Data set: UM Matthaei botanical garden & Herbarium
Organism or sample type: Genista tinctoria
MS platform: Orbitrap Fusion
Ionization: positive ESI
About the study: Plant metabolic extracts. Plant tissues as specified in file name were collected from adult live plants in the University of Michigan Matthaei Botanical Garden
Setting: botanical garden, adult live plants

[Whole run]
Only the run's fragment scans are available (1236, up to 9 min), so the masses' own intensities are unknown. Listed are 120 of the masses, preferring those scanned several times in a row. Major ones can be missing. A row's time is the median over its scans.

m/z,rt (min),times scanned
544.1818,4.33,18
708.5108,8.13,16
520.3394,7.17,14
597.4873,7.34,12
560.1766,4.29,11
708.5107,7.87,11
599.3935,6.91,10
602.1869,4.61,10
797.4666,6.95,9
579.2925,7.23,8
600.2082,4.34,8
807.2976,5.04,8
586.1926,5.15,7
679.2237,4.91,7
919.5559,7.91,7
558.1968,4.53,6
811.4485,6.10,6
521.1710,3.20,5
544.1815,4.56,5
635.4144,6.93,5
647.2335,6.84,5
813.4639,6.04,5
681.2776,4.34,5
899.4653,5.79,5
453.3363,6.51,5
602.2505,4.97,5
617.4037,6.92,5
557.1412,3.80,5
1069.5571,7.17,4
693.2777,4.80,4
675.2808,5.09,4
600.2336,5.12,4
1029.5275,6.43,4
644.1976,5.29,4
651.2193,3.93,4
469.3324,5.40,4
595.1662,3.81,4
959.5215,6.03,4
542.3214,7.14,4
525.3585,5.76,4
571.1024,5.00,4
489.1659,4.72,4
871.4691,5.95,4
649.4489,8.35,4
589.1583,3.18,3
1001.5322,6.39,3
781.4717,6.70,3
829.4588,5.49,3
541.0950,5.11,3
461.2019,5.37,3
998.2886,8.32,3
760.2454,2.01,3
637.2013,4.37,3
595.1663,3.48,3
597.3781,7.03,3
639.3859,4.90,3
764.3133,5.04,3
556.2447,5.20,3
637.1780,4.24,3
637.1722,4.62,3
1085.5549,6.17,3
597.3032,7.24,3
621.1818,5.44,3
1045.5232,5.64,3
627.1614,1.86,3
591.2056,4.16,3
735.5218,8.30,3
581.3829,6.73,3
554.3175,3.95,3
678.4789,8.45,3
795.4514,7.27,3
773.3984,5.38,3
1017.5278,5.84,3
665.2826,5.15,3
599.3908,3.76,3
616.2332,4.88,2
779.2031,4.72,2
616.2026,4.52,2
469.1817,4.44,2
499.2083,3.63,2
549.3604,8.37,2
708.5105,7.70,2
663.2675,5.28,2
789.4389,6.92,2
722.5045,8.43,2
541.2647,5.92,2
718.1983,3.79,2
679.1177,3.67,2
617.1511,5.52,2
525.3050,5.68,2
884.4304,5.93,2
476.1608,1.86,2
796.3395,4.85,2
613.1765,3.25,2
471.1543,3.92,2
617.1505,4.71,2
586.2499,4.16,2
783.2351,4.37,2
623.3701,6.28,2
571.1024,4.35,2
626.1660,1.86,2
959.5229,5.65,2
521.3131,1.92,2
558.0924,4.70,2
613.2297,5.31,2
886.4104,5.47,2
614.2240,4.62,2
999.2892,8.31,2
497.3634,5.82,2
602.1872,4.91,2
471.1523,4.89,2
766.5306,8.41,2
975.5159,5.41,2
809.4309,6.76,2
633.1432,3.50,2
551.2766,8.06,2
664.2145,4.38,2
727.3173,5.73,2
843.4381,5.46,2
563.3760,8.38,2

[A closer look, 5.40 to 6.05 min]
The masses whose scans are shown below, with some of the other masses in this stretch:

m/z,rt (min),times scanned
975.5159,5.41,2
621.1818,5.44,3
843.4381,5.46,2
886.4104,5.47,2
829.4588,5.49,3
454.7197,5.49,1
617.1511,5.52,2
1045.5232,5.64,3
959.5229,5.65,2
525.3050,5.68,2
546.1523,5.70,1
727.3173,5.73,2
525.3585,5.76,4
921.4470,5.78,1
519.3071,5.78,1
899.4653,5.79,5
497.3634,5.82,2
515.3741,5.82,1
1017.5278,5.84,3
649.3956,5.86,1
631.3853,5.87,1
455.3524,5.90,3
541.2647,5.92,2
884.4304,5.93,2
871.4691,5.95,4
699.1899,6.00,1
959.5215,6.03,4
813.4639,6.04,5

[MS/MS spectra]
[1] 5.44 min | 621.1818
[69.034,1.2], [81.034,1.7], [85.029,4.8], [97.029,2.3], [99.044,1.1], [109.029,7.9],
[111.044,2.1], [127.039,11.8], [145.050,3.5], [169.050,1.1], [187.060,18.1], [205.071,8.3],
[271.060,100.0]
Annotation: The ion is C29H33O15+. (p = 1.00).
Fragment ions:
271.060 C15H11O5+
205.071 C8H13O6+
187.060 C8H11O5+
127.039 C6H7O3+
109.029 C6H5O2+
85.029 C4H5O2+

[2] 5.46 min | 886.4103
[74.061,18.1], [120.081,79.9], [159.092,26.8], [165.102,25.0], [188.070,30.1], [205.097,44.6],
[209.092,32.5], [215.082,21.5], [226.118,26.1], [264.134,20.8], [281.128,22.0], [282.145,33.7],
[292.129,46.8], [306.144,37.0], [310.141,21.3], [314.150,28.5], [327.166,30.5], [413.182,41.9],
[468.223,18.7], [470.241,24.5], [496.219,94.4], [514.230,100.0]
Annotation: Tentative composition C44H56N9O11+. (p = 0.72).
Fragment ions:
314.150 C17H20N3O3+
306.144 C15H20N3O4+
292.129 C14H18N3O4+
281.128 C17H17N2O2+
264.134 C13H18N3O3+
226.118 C10H16N3O3+
215.082 C12H11N2O2+
209.092 C10H13N2O3+
205.097 C11H13N2O2+
188.070 C11H10NO2+
165.102 C9H13N2O+
159.092 C10H11N2+
120.081 C8H10N+
74.061 C3H8NO+

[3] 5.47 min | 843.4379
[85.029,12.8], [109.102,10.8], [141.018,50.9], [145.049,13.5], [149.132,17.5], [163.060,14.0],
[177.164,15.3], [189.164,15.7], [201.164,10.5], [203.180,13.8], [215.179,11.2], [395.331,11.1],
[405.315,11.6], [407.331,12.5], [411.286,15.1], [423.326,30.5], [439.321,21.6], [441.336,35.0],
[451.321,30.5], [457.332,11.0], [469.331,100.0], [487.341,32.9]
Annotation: C42H67O17+; most likely C42H66O17 as [M+H]+. No structure assigned. (p = 0.92).
Fragment ions:
487.341 C30H47O5+
469.331 C30H45O4+
457.332 C29H45O4+
451.321 C30H43O3+
441.336 C29H45O3+
439.321 C29H43O3+
423.326 C29H43O2+
407.331 C29H43O+
405.315 C29H41O+
395.331 C28H43O+
215.179 C16H23+
203.180 C15H23+
201.164 C15H21+
189.164 C14H21+
177.164 C13H21+
163.060 C6H11O5+
149.132 C11H17+
145.049 C6H9O4+
141.018 C6H5O4+
109.102 C8H13+
85.029 C4H5O2+

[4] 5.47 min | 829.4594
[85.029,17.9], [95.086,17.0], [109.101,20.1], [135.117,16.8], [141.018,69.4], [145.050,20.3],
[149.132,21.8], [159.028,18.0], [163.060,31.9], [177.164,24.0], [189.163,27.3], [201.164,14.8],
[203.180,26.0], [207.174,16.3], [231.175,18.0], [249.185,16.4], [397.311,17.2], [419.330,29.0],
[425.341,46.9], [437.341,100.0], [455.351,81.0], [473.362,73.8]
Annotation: Tentatively CC1(CO)CC2C3=CCC4C5(C)CCC(OC6OC(C(=O)O)C(O)C(O)C6OC6OC(CO)C(O)C(O)C6O)C(C)(CO)C5CCC4(C)C3(C)CCC2(C)C(O)C1O or a related isomer (C42H68O16, [M+H]+). (p = 0.51).
Fragment ions:
473.362 C30H49O4+
455.351 C30H47O3+
437.341 C30H45O2+
425.341 C29H45O2+
419.330 C30H43O+
397.311 C27H41O2+
249.185 C16H25O2+
231.175 C16H23O+
207.174 C14H23O+
203.180 C15H23+
201.164 C15H21+
189.163 C14H21+
177.164 C13H21+
163.060 C6H11O5+
159.028 C6H7O5+
149.132 C11H17+
145.050 C6H9O4+
141.018 C6H5O4+
135.117 C10H15+
109.101 C8H13+
95.086 C7H11+
85.029 C4H5O2+

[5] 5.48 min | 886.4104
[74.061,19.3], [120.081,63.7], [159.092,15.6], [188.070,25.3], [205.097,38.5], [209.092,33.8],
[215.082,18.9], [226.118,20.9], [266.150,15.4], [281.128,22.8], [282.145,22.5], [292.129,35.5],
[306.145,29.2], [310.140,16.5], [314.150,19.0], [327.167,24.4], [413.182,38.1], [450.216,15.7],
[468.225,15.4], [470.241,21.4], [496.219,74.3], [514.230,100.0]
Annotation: Tentative composition C44H56N9O11+. (p = 0.72).
Fragment ions:
314.150 C17H20N3O3+
310.140 C14H20N3O5+
306.145 C15H20N3O4+
292.129 C14H18N3O4+
282.145 C13H20N3O4+
281.128 C17H17N2O2+
266.150 C13H20N3O3+
226.118 C10H16N3O3+
215.082 C12H11N2O2+
209.092 C10H13N2O3+
205.097 C11H13N2O2+
188.070 C11H10NO2+
159.092 C10H11N2+
120.081 C8H10N+
74.061 C3H8NO+

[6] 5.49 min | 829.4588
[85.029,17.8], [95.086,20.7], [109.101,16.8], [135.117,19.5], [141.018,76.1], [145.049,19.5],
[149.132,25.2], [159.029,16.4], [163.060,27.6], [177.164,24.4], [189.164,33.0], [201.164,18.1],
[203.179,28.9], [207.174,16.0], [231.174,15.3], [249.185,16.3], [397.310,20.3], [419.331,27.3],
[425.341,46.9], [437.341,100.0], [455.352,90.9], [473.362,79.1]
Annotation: Tentatively CC1(CO)CC2C3=CCC4C5(C)CCC(OC6OC(C(=O)O)C(O)C(O)C6OC6OC(CO)C(O)C(O)C6O)C(C)(CO)C5CCC4(C)C3(C)CCC2(C)C(O)C1O or a related isomer (C42H68O16, [M+H]+). (p = 0.51).
Fragment ions:
473.362 C30H49O4+
455.352 C30H47O3+
437.341 C30H45O2+
425.341 C29H45O2+
419.331 C30H43O+
397.310 C27H41O2+
249.185 C16H25O2+
231.174 C16H23O+
207.174 C14H23O+
203.179 C15H23+
201.164 C15H21+
189.164 C14H21+
177.164 C13H21+
163.060 C6H11O5+
159.029 C6H7O5+
149.132 C11H17+
145.049 C6H9O4+
141.018 C6H5O4+
135.117 C10H15+
109.101 C8H13+
95.086 C7H11+
85.029 C4H5O2+

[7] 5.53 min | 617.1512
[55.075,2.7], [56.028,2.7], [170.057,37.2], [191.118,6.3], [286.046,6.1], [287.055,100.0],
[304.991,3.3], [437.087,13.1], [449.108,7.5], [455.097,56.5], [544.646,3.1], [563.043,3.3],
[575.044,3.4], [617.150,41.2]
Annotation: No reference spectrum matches. No formula scored well. Mass differences fit C6H10O5 to 455.097, C6H12O6 to 437.087.

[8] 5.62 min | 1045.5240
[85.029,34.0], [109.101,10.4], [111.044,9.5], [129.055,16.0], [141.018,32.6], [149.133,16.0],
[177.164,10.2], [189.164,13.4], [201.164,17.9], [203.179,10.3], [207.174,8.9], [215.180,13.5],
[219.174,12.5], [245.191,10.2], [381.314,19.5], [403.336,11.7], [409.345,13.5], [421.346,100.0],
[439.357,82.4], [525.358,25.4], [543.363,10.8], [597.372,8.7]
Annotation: C51H81O22+; most likely C51H80O22 as [M+H]+. No structure assigned. (p = 0.83).
Fragment ions:
439.357 C30H47O2+
421.346 C30H45O+
409.345 C29H45O+
403.336 C30H43+
381.314 C27H41O+
245.191 C17H25O+
219.174 C15H23O+
215.180 C16H23+
207.174 C14H23O+
203.179 C15H23+
201.164 C15H21+
189.164 C14H21+
177.164 C13H21+
149.133 C11H17+
141.018 C6H5O4+
129.055 C6H9O3+
111.044 C6H7O2+
109.101 C8H13+
85.029 C4H5O2+

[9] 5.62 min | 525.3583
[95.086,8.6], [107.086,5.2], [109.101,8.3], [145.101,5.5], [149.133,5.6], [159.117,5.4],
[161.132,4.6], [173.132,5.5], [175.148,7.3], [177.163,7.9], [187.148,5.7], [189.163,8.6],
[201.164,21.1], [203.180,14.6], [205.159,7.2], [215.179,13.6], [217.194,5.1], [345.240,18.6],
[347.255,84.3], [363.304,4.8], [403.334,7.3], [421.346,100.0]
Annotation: Tentative composition C33H49O5+. (p = 0.52).
Fragment ions:
421.346 C30H45O+
363.304 C27H39+
217.194 C16H25+
215.179 C16H23+
205.159 C14H21O+
203.180 C15H23+
201.164 C15H21+
189.163 C14H21+
187.148 C14H19+
177.163 C13H21+
175.148 C13H19+
173.132 C13H17+
161.132 C12H17+
159.117 C12H15+
149.133 C11H17+
145.101 C11H13+
109.101 C8H13+
107.086 C8H11+
95.086 C7H11+

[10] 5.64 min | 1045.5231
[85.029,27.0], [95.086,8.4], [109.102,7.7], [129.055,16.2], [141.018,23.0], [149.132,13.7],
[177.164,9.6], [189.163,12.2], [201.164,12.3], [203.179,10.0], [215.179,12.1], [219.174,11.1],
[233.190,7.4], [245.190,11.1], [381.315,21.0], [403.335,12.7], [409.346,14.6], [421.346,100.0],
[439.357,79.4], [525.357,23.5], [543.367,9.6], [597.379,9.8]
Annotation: C51H81O22+; most likely C51H80O22 as [M+H]+. No structure assigned. (p = 0.83).
Fragment ions:
597.379 C36H53O7+
439.357 C30H47O2+
421.346 C30H45O+
409.346 C29H45O+
403.335 C30H43+
381.315 C27H41O+
245.190 C17H25O+
233.190 C16H25O+
219.174 C15H23O+
215.179 C16H23+
203.179 C15H23+
201.164 C15H21+
189.163 C14H21+
177.164 C13H21+
149.132 C11H17+
141.018 C6H5O4+
129.055 C6H9O3+
109.102 C8H13+
95.086 C7H11+
85.029 C4H5O2+

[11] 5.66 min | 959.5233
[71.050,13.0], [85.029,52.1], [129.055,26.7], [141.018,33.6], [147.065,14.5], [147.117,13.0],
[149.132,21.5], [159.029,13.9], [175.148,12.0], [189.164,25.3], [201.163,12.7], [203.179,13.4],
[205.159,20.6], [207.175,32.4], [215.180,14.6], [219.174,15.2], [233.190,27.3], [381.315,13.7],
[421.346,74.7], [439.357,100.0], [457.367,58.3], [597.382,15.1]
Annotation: C48H79O19+; most likely C48H78O19 as [M+H]+. No structure assigned. (p = 0.99).
Candidates for C48H78O19 [M+H]+, with the chance of each:
0.20 CC1OC(OC2C(OC3C(OC4CCC5(C)C(CCC6(C)C5CC=C5C7CC(C)(CO)CC(O)C7(C)CCC56C)C4(C)CO)OC(C(=O)O)C(O)C3O)OC(CO)C(O)C2O)C(O)C(O)C1O
0.10 soyasaponin A3, CC1OC(OC2C(OC3C(OC4CCC5(C)C(CCC6(C)C5CC=C5C7CC(C)(C)C(O)C(O)C7(C)CCC56C)C4(C)CO)OC(C(=O)O)C(O)C3O)OC(CO)C(O)C2O)C(O)C(O)C1O
0.70 something else
Fragment ions:
597.382 C36H53O7+
457.367 C30H49O3+
439.357 C30H47O2+
421.346 C30H45O+
381.315 C27H41O+
233.190 C16H25O+
219.174 C15H23O+
215.180 C16H23+
207.175 C14H23O+
205.159 C14H21O+
203.179 C15H23+
201.163 C15H21+
189.164 C14H21+
175.148 C13H19+
159.029 C6H7O5+
149.132 C11H17+
147.117 C11H15+
147.065 C6H11O4+
141.018 C6H5O4+
129.055 C6H9O3+
85.029 C4H5O2+
71.050 C4H7O+

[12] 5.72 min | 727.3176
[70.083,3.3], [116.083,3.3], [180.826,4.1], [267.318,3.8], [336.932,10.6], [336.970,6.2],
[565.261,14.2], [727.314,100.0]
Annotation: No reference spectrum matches. Ranked ion formulas (unconfirmed): C36H55O11S2+ 0.30.

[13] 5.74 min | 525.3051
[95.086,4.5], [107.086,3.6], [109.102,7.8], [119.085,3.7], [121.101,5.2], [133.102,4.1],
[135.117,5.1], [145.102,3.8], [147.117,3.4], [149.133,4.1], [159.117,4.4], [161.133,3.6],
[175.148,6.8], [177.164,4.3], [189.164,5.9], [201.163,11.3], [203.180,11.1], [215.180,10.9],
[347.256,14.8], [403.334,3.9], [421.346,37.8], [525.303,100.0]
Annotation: Tentative composition C26H46NaO9+. This scan alone may not settle the call. (p = 0.70).
Fragment ions:
525.303 precursor
347.256 C20H36NaO3+
215.180 C16H23+
203.180 C15H23+
189.164 C14H21+
177.164 C13H21+
175.148 C13H19+
161.133 C12H17+
159.117 C12H15+
149.133 C11H17+
147.117 C11H15+
145.102 C11H13+
135.117 C10H15+
133.102 C10H13+
121.101 C9H13+
119.085 C9H11+
109.102 C8H13+
107.086 C8H11+
95.086 C7H11+

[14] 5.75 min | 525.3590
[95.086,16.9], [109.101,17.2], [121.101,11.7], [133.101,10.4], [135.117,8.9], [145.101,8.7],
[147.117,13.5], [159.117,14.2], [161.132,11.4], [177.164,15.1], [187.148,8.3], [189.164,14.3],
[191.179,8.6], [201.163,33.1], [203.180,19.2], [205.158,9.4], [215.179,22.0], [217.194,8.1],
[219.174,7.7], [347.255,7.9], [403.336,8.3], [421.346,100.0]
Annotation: Tentative composition C33H49O5+. (p = 0.52).
Fragment ions:
421.346 C30H45O+
403.336 C30H43+
219.174 C15H23O+
217.194 C16H25+
215.179 C16H23+
205.158 C14H21O+
203.180 C15H23+
201.163 C15H21+
191.179 C14H23+
189.164 C14H21+
187.148 C14H19+
177.164 C13H21+
161.132 C12H17+
159.117 C12H15+
147.117 C11H15+
145.101 C11H13+
135.117 C10H15+
133.101 C10H13+
121.101 C9H13+
109.101 C8H13+
95.086 C7H11+

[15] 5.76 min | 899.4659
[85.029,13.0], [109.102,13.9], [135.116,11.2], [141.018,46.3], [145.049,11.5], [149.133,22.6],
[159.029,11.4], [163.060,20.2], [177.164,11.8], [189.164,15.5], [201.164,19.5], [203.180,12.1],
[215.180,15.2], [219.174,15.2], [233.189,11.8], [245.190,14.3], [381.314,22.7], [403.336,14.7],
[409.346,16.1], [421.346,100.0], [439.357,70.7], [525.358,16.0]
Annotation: C45H71O18+; most likely C45H70O18 as [M+H]+. No structure assigned. (p = 0.83).
Fragment ions:
525.358 C33H49O5+
439.357 C30H47O2+
421.346 C30H45O+
409.346 C29H45O+
403.336 C30H43+
381.314 C27H41O+
245.190 C17H25O+
233.189 C16H25O+
219.174 C15H23O+
215.180 C16H23+
203.180 C15H23+
201.164 C15H21+
189.164 C14H21+
177.164 C13H21+
163.060 C6H11O5+
159.029 C6H7O5+
149.133 C11H17+
145.049 C6H9O4+
141.018 C6H5O4+
135.116 C10H15+
109.102 C8H13+
85.029 C4H5O2+

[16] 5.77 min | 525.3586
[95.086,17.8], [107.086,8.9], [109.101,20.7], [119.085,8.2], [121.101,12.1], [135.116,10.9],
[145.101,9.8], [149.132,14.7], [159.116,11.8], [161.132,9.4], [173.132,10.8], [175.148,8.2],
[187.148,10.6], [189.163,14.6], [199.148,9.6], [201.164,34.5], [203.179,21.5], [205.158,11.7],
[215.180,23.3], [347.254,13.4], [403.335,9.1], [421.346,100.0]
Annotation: Tentative composition C33H49O5+. (p = 0.52).
Fragment ions:
421.346 C30H45O+
403.335 C30H43+
215.180 C16H23+
205.158 C14H21O+
203.179 C15H23+
201.164 C15H21+
199.148 C15H19+
189.163 C14H21+
187.148 C14H19+
175.148 C13H19+
173.132 C13H17+
161.132 C12H17+
159.116 C12H15+
149.132 C11H17+
145.101 C11H13+
135.116 C10H15+
121.101 C9H13+
119.085 C9H11+
109.101 C8H13+
107.086 C8H11+
95.086 C7H11+

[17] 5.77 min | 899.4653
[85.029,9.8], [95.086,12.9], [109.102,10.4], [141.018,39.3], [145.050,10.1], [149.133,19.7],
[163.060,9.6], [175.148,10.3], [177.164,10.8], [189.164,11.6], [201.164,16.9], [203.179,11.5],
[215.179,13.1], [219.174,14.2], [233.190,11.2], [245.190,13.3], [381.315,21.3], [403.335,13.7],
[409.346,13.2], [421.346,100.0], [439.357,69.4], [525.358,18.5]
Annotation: C45H71O18+; most likely C45H70O18 as [M+H]+. No structure assigned. (p = 0.83).
Fragment ions:
525.358 C33H49O5+
439.357 C30H47O2+
421.346 C30H45O+
409.346 C29H45O+
403.335 C30H43+
381.315 C27H41O+
245.190 C17H25O+
233.190 C16H25O+
219.174 C15H23O+
215.179 C16H23+
203.179 C15H23+
201.164 C15H21+
189.164 C14H21+
177.164 C13H21+
175.148 C13H19+
163.060 C6H11O5+
149.133 C11H17+
145.050 C6H9O4+
141.018 C6H5O4+
109.102 C8H13+
95.086 C7H11+
85.029 C4H5O2+

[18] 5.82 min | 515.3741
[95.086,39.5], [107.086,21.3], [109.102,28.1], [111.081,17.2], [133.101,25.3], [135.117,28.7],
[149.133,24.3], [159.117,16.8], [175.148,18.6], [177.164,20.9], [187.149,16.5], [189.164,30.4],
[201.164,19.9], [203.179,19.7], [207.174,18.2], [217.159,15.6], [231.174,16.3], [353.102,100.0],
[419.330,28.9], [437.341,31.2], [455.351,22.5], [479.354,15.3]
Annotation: The ion is C32H51O5+. (p = 0.98).
Fragment ions:
479.354 C32H47O3+
455.351 C30H47O3+
437.341 C30H45O2+
419.330 C30H43O+
231.174 C16H23O+
217.159 C15H21O+
207.174 C14H23O+
203.179 C15H23+
201.164 C15H21+
189.164 C14H21+
187.149 C14H19+
177.164 C13H21+
175.148 C13H19+
159.117 C12H15+
149.133 C11H17+
135.117 C10H15+
133.101 C10H13+
111.081 C7H11O+
109.102 C8H13+
107.086 C8H11+
95.086 C7H11+

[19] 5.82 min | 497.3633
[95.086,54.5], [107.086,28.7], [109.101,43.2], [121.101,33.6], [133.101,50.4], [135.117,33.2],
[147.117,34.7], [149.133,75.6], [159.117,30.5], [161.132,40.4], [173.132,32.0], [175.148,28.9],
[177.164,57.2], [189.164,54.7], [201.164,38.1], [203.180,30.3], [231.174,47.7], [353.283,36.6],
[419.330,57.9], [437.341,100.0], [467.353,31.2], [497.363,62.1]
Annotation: The ion is C32H49O4+. (p = 1.00).
Fragment ions:
497.363 precursor
467.353 C31H47O3+
437.341 C30H45O2+
419.330 C30H43O+
353.283 C25H37O+
231.174 C16H23O+
203.180 C15H23+
201.164 C15H21+
189.164 C14H21+
177.164 C13H21+
175.148 C13H19+
173.132 C13H17+
161.132 C12H17+
159.117 C12H15+
149.133 C11H17+
147.117 C11H15+
135.117 C10H15+
133.101 C10H13+
121.101 C9H13+
109.101 C8H13+
107.086 C8H11+
95.086 C7H11+

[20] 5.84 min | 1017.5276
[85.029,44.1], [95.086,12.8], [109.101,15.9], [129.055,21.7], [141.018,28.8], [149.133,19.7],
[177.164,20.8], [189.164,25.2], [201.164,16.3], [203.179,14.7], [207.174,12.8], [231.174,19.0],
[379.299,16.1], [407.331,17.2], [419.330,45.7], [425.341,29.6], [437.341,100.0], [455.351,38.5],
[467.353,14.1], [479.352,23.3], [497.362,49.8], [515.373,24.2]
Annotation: The ion is C50H81O21+. (p = 1.00). Likely class: Prenol lipids.
Fragment ions:
515.373 C32H51O5+
497.362 C32H49O4+
479.352 C32H47O3+
467.353 C31H47O3+
455.351 C30H47O3+
437.341 C30H45O2+
425.341 C29H45O2+
419.330 C30H43O+
407.331 C29H43O+
379.299 C27H39O+
231.174 C16H23O+
207.174 C14H23O+
203.179 C15H23+
201.164 C15H21+
189.164 C14H21+
177.164 C13H21+
149.133 C11H17+
141.018 C6H5O4+
129.055 C6H9O3+
109.101 C8H13+
95.086 C7H11+
85.029 C4H5O2+

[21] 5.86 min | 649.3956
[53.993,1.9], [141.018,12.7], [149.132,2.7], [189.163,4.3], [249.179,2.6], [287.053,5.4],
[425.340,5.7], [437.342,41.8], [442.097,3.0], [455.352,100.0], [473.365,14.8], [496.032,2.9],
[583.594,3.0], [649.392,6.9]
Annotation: C36H57O10+; most likely C36H56O10 as [M+H]+. No structure assigned. (p = 0.94).
Fragment ions:
649.392 precursor
473.365 C30H49O4+
455.352 C30H47O3+
437.342 C30H45O2+
425.340 C29H45O2+
189.163 C14H21+
141.018 C6H5O4+

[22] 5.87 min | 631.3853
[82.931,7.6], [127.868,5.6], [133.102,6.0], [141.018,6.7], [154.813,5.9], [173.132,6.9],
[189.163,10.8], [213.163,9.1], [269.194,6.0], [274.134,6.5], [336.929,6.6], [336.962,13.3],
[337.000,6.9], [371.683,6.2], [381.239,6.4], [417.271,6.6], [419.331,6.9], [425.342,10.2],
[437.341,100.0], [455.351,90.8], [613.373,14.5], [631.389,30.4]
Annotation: The ion is C36H55O9+. (p = 1.00).
Fragment ions:
631.389 precursor
613.373 C36H53O8+
455.351 C30H47O3+
437.341 C30H45O2+
425.342 C29H45O2+
419.331 C30H43O+
213.163 C16H21+
189.163 C14H21+
173.132 C13H17+
141.018 C6H5O4+

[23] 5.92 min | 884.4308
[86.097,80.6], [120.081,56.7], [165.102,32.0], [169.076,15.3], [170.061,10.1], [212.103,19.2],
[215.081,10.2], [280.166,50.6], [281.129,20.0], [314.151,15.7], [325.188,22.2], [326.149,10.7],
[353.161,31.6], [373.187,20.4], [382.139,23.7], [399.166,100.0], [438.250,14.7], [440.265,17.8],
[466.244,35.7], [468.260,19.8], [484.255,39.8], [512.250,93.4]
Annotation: Tentative composition C45H58N9O10+. (p = 0.56).
Fragment ions:
314.151 C17H20N3O3+
281.129 C17H17N2O2+
280.166 C14H22N3O3+
215.081 C12H11N2O2+
212.103 C9H14N3O3+
170.061 C11H8NO+
169.076 C11H9N2+
165.102 C9H13N2O+
120.081 C8H10N+
86.097 C5H12N+

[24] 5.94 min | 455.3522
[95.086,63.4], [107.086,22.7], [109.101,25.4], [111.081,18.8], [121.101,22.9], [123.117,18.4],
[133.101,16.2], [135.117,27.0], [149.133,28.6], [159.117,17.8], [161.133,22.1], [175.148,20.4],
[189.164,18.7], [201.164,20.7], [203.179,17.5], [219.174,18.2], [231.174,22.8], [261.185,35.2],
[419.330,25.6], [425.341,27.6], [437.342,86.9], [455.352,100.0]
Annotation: The ion is C30H47O3+. Possibly formed in the source. (p = 1.00).
Fragment ions:
455.352 precursor
437.342 C30H45O2+
425.341 C29H45O2+
419.330 C30H43O+
261.185 C17H25O2+
231.174 C16H23O+
219.174 C15H23O+
203.179 C15H23+
201.164 C15H21+
189.164 C14H21+
175.148 C13H19+
161.133 C12H17+
159.117 C12H15+
149.133 C11H17+
135.117 C10H15+
133.101 C10H13+
123.117 C9H15+
121.101 C9H13+
111.081 C7H11O+
109.101 C8H13+
107.086 C8H11+
95.086 C7H11+

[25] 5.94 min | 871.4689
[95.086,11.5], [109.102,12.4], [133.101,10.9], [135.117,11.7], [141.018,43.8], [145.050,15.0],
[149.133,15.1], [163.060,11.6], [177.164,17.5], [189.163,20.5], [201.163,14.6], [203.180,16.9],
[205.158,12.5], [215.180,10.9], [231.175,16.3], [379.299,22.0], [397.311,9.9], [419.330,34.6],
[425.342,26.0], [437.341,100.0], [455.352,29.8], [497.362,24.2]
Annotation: C44H71O17+; most likely C44H70O17 as [M+H]+. No structure assigned. (p = 0.89).
Fragment ions:
497.362 C32H49O4+
455.352 C30H47O3+
437.341 C30H45O2+
425.342 C29H45O2+
419.330 C30H43O+
397.311 C27H41O2+
379.299 C27H39O+
231.175 C16H23O+
215.180 C16H23+
205.158 C14H21O+
203.180 C15H23+
201.163 C15H21+
189.163 C14H21+
177.164 C13H21+
163.060 C6H11O5+
149.133 C11H17+
145.050 C6H9O4+
141.018 C6H5O4+
135.117 C10H15+
133.101 C10H13+
109.102 C8H13+
95.086 C7H11+

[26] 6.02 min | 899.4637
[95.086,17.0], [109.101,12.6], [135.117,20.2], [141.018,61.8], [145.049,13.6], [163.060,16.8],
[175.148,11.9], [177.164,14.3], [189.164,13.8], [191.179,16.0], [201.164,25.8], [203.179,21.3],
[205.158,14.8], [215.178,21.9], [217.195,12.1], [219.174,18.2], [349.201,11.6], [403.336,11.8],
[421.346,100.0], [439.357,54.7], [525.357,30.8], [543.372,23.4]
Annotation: C45H71O18+; most likely C45H70O18 as [M+H]+. No structure assigned. (p = 0.82).
Fragment ions:
543.372 C26H55O11+
525.357 C33H49O5+
439.357 C30H47O2+
421.346 C30H45O+
403.336 C30H43+
349.201 C20H29O5+
219.174 C15H23O+
217.195 C16H25+
205.158 C14H21O+
203.179 C15H23+
201.164 C15H21+
191.179 C14H23+
189.164 C14H21+
177.164 C13H21+
175.148 C13H19+
163.060 C6H11O5+
145.049 C6H9O4+
141.018 C6H5O4+
135.117 C10H15+
109.101 C8H13+
95.086 C7H11+

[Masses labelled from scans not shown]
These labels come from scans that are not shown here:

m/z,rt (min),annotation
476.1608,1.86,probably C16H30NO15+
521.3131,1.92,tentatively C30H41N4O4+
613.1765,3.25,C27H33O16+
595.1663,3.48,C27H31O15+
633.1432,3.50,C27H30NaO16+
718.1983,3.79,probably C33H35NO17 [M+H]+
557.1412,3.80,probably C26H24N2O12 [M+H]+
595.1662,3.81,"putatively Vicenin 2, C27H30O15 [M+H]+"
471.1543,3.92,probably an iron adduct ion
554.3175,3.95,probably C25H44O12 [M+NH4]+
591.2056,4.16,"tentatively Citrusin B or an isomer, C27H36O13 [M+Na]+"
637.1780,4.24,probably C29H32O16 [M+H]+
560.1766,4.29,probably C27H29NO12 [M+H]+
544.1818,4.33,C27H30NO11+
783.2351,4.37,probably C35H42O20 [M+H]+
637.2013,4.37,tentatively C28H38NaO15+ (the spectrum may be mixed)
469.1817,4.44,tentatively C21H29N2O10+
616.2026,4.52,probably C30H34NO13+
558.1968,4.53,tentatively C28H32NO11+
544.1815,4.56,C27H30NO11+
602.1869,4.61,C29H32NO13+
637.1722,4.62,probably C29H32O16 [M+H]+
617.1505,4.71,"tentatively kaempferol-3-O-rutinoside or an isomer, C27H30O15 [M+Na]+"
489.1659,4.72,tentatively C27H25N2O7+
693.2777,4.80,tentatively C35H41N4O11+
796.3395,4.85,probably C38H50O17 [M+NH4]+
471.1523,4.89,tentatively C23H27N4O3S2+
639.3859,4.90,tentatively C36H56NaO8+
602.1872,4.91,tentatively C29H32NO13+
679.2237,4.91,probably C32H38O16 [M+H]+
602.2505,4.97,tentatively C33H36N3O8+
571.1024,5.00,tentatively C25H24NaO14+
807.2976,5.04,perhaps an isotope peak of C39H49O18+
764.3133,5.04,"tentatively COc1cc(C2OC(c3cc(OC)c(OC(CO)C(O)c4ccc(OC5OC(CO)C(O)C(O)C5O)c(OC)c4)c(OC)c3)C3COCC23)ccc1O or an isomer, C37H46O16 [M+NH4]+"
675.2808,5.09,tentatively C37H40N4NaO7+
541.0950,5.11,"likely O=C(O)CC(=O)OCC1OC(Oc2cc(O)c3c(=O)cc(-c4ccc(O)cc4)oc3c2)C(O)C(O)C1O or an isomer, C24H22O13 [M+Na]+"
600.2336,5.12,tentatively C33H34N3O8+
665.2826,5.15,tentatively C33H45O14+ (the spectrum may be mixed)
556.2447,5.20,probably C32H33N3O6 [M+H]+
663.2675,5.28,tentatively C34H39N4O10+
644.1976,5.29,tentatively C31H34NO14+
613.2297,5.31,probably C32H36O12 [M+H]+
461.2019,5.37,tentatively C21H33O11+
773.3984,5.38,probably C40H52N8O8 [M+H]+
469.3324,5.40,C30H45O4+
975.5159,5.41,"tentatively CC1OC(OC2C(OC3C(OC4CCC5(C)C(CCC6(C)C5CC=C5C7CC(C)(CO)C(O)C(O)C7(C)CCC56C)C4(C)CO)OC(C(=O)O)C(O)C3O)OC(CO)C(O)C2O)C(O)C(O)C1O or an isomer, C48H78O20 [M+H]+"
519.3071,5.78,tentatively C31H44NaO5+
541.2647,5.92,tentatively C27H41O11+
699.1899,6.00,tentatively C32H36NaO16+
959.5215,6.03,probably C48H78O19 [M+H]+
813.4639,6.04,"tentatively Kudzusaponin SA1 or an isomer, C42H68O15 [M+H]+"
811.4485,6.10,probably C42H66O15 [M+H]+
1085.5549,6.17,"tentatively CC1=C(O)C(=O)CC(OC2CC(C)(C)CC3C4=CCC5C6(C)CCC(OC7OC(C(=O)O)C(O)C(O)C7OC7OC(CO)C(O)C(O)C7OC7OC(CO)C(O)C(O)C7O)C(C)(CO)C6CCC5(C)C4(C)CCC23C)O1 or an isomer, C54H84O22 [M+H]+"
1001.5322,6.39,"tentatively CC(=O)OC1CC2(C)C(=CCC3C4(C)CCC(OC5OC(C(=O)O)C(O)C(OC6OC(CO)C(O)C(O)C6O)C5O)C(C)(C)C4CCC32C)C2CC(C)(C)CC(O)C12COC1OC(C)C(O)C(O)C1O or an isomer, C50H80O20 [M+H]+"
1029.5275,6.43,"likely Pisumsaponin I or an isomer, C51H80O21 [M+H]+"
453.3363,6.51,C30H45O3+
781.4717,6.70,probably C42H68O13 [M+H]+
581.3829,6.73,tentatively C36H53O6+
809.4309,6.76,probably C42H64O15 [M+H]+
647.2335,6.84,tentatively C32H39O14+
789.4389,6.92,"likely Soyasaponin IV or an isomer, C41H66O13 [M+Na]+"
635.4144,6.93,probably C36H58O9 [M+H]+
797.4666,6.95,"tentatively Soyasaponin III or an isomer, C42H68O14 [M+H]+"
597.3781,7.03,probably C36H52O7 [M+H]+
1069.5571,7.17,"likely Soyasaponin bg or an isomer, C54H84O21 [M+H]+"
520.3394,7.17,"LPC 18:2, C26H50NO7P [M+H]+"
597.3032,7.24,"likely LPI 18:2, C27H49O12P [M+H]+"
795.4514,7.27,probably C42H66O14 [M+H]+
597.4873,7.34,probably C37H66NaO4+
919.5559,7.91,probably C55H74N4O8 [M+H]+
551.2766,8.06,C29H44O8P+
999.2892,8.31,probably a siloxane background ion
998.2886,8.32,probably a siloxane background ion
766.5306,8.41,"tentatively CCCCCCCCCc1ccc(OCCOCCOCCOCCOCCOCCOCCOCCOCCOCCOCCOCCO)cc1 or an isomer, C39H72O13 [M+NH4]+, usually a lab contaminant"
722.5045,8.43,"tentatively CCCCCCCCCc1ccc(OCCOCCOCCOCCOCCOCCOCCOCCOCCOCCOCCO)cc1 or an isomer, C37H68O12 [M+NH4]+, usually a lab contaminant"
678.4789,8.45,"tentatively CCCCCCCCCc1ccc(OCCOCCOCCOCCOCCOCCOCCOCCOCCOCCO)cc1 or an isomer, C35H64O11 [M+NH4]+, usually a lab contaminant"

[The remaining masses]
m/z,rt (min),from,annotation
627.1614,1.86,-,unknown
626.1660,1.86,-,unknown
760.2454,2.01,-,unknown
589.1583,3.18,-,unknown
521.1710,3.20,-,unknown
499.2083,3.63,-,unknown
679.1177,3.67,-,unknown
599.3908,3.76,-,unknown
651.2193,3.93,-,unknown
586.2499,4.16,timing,probably [M+NH4]+ of the molecule that gives 591.2056 (tentatively Citrusin B or an isomer)
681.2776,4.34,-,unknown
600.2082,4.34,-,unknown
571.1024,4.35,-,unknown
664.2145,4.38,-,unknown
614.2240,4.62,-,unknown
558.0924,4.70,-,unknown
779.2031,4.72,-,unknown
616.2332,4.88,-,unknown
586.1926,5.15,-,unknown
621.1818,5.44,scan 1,C29H33O15+
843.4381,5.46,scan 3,probably C42H66O17 [M+H]+
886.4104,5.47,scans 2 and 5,tentatively C44H56N9O11+
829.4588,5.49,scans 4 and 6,"tentatively CC1(CO)CC2C3=CCC4C5(C)CCC(OC6OC(C(=O)O)C(O)C(O)C6OC6OC(CO)C(O)C(O)C6O)C(C)(CO)C5CCC4(C)C3(C)CCC2(C)C(O)C1O or an isomer, C42H68O16 [M+H]+"
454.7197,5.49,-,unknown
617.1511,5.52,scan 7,unknown
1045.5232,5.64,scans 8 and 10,probably C51H80O22 [M+H]+
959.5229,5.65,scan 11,probably C48H78O19 [M+H]+
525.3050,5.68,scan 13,tentatively C26H46NaO9+
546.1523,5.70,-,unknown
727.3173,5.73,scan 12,unknown
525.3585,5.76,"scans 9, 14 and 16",tentatively C33H49O5+
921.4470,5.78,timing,probably [M+Na]+ of the molecule that gives 899.4653 (C45H70O18)
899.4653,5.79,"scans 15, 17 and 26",probably C45H70O18 [M+H]+
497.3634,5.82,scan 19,C32H49O4+
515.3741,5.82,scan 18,C32H51O5+
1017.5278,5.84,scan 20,C50H81O21+
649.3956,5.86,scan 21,probably C36H56O10 [M+H]+
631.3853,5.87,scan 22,C36H55O9+
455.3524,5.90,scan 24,C30H47O3+
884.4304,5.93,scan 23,tentatively C45H58N9O10+
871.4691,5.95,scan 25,probably C44H70O17 [M+H]+
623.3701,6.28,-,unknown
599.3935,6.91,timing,probably [M+H-2H2O]+ of the molecule that gives 635.4144 (C36H58O9)
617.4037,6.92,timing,probably [M+H-H2O]+ of the molecule that gives 635.4144 (C36H58O9)
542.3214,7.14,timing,probably [M+Na]+ of the molecule that gives 520.3394 (LPC 18:2)
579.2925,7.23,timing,probably [M+H-H2O]+ of the molecule that gives 597.3032 (likely LPI 18:2)
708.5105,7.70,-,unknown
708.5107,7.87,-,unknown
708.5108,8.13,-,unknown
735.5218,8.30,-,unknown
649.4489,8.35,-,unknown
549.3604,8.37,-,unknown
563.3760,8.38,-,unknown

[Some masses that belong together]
- At 4.16 min, 2 masses probably come from one molecule, tentatively Citrusin B or an isomer (C27H36O13): 591.2056 [M+Na]+ and 586.2499 [M+NH4]+.
- At 5.79 min, 2 masses probably come from one molecule, C45H70O18: 899.4653 [M+H]+ and 921.4470 [M+Na]+.
- At 6.93 min, 3 masses probably come from one molecule, C36H58O9: 635.4144 [M+H]+, 617.4037 [M+H-H2O]+ and 599.3935 [M+H-2H2O]+.
- At 7.17 min, 2 masses probably come from one molecule, LPC 18:2 (C26H50NO7P): 520.3394 [M+H]+ and 542.3214 [M+Na]+.
- At 7.24 min, 2 masses probably come from one molecule, likely LPI 18:2 (C27H49O12P): 597.3032 [M+H]+ and 579.2925 [M+H-H2O]+.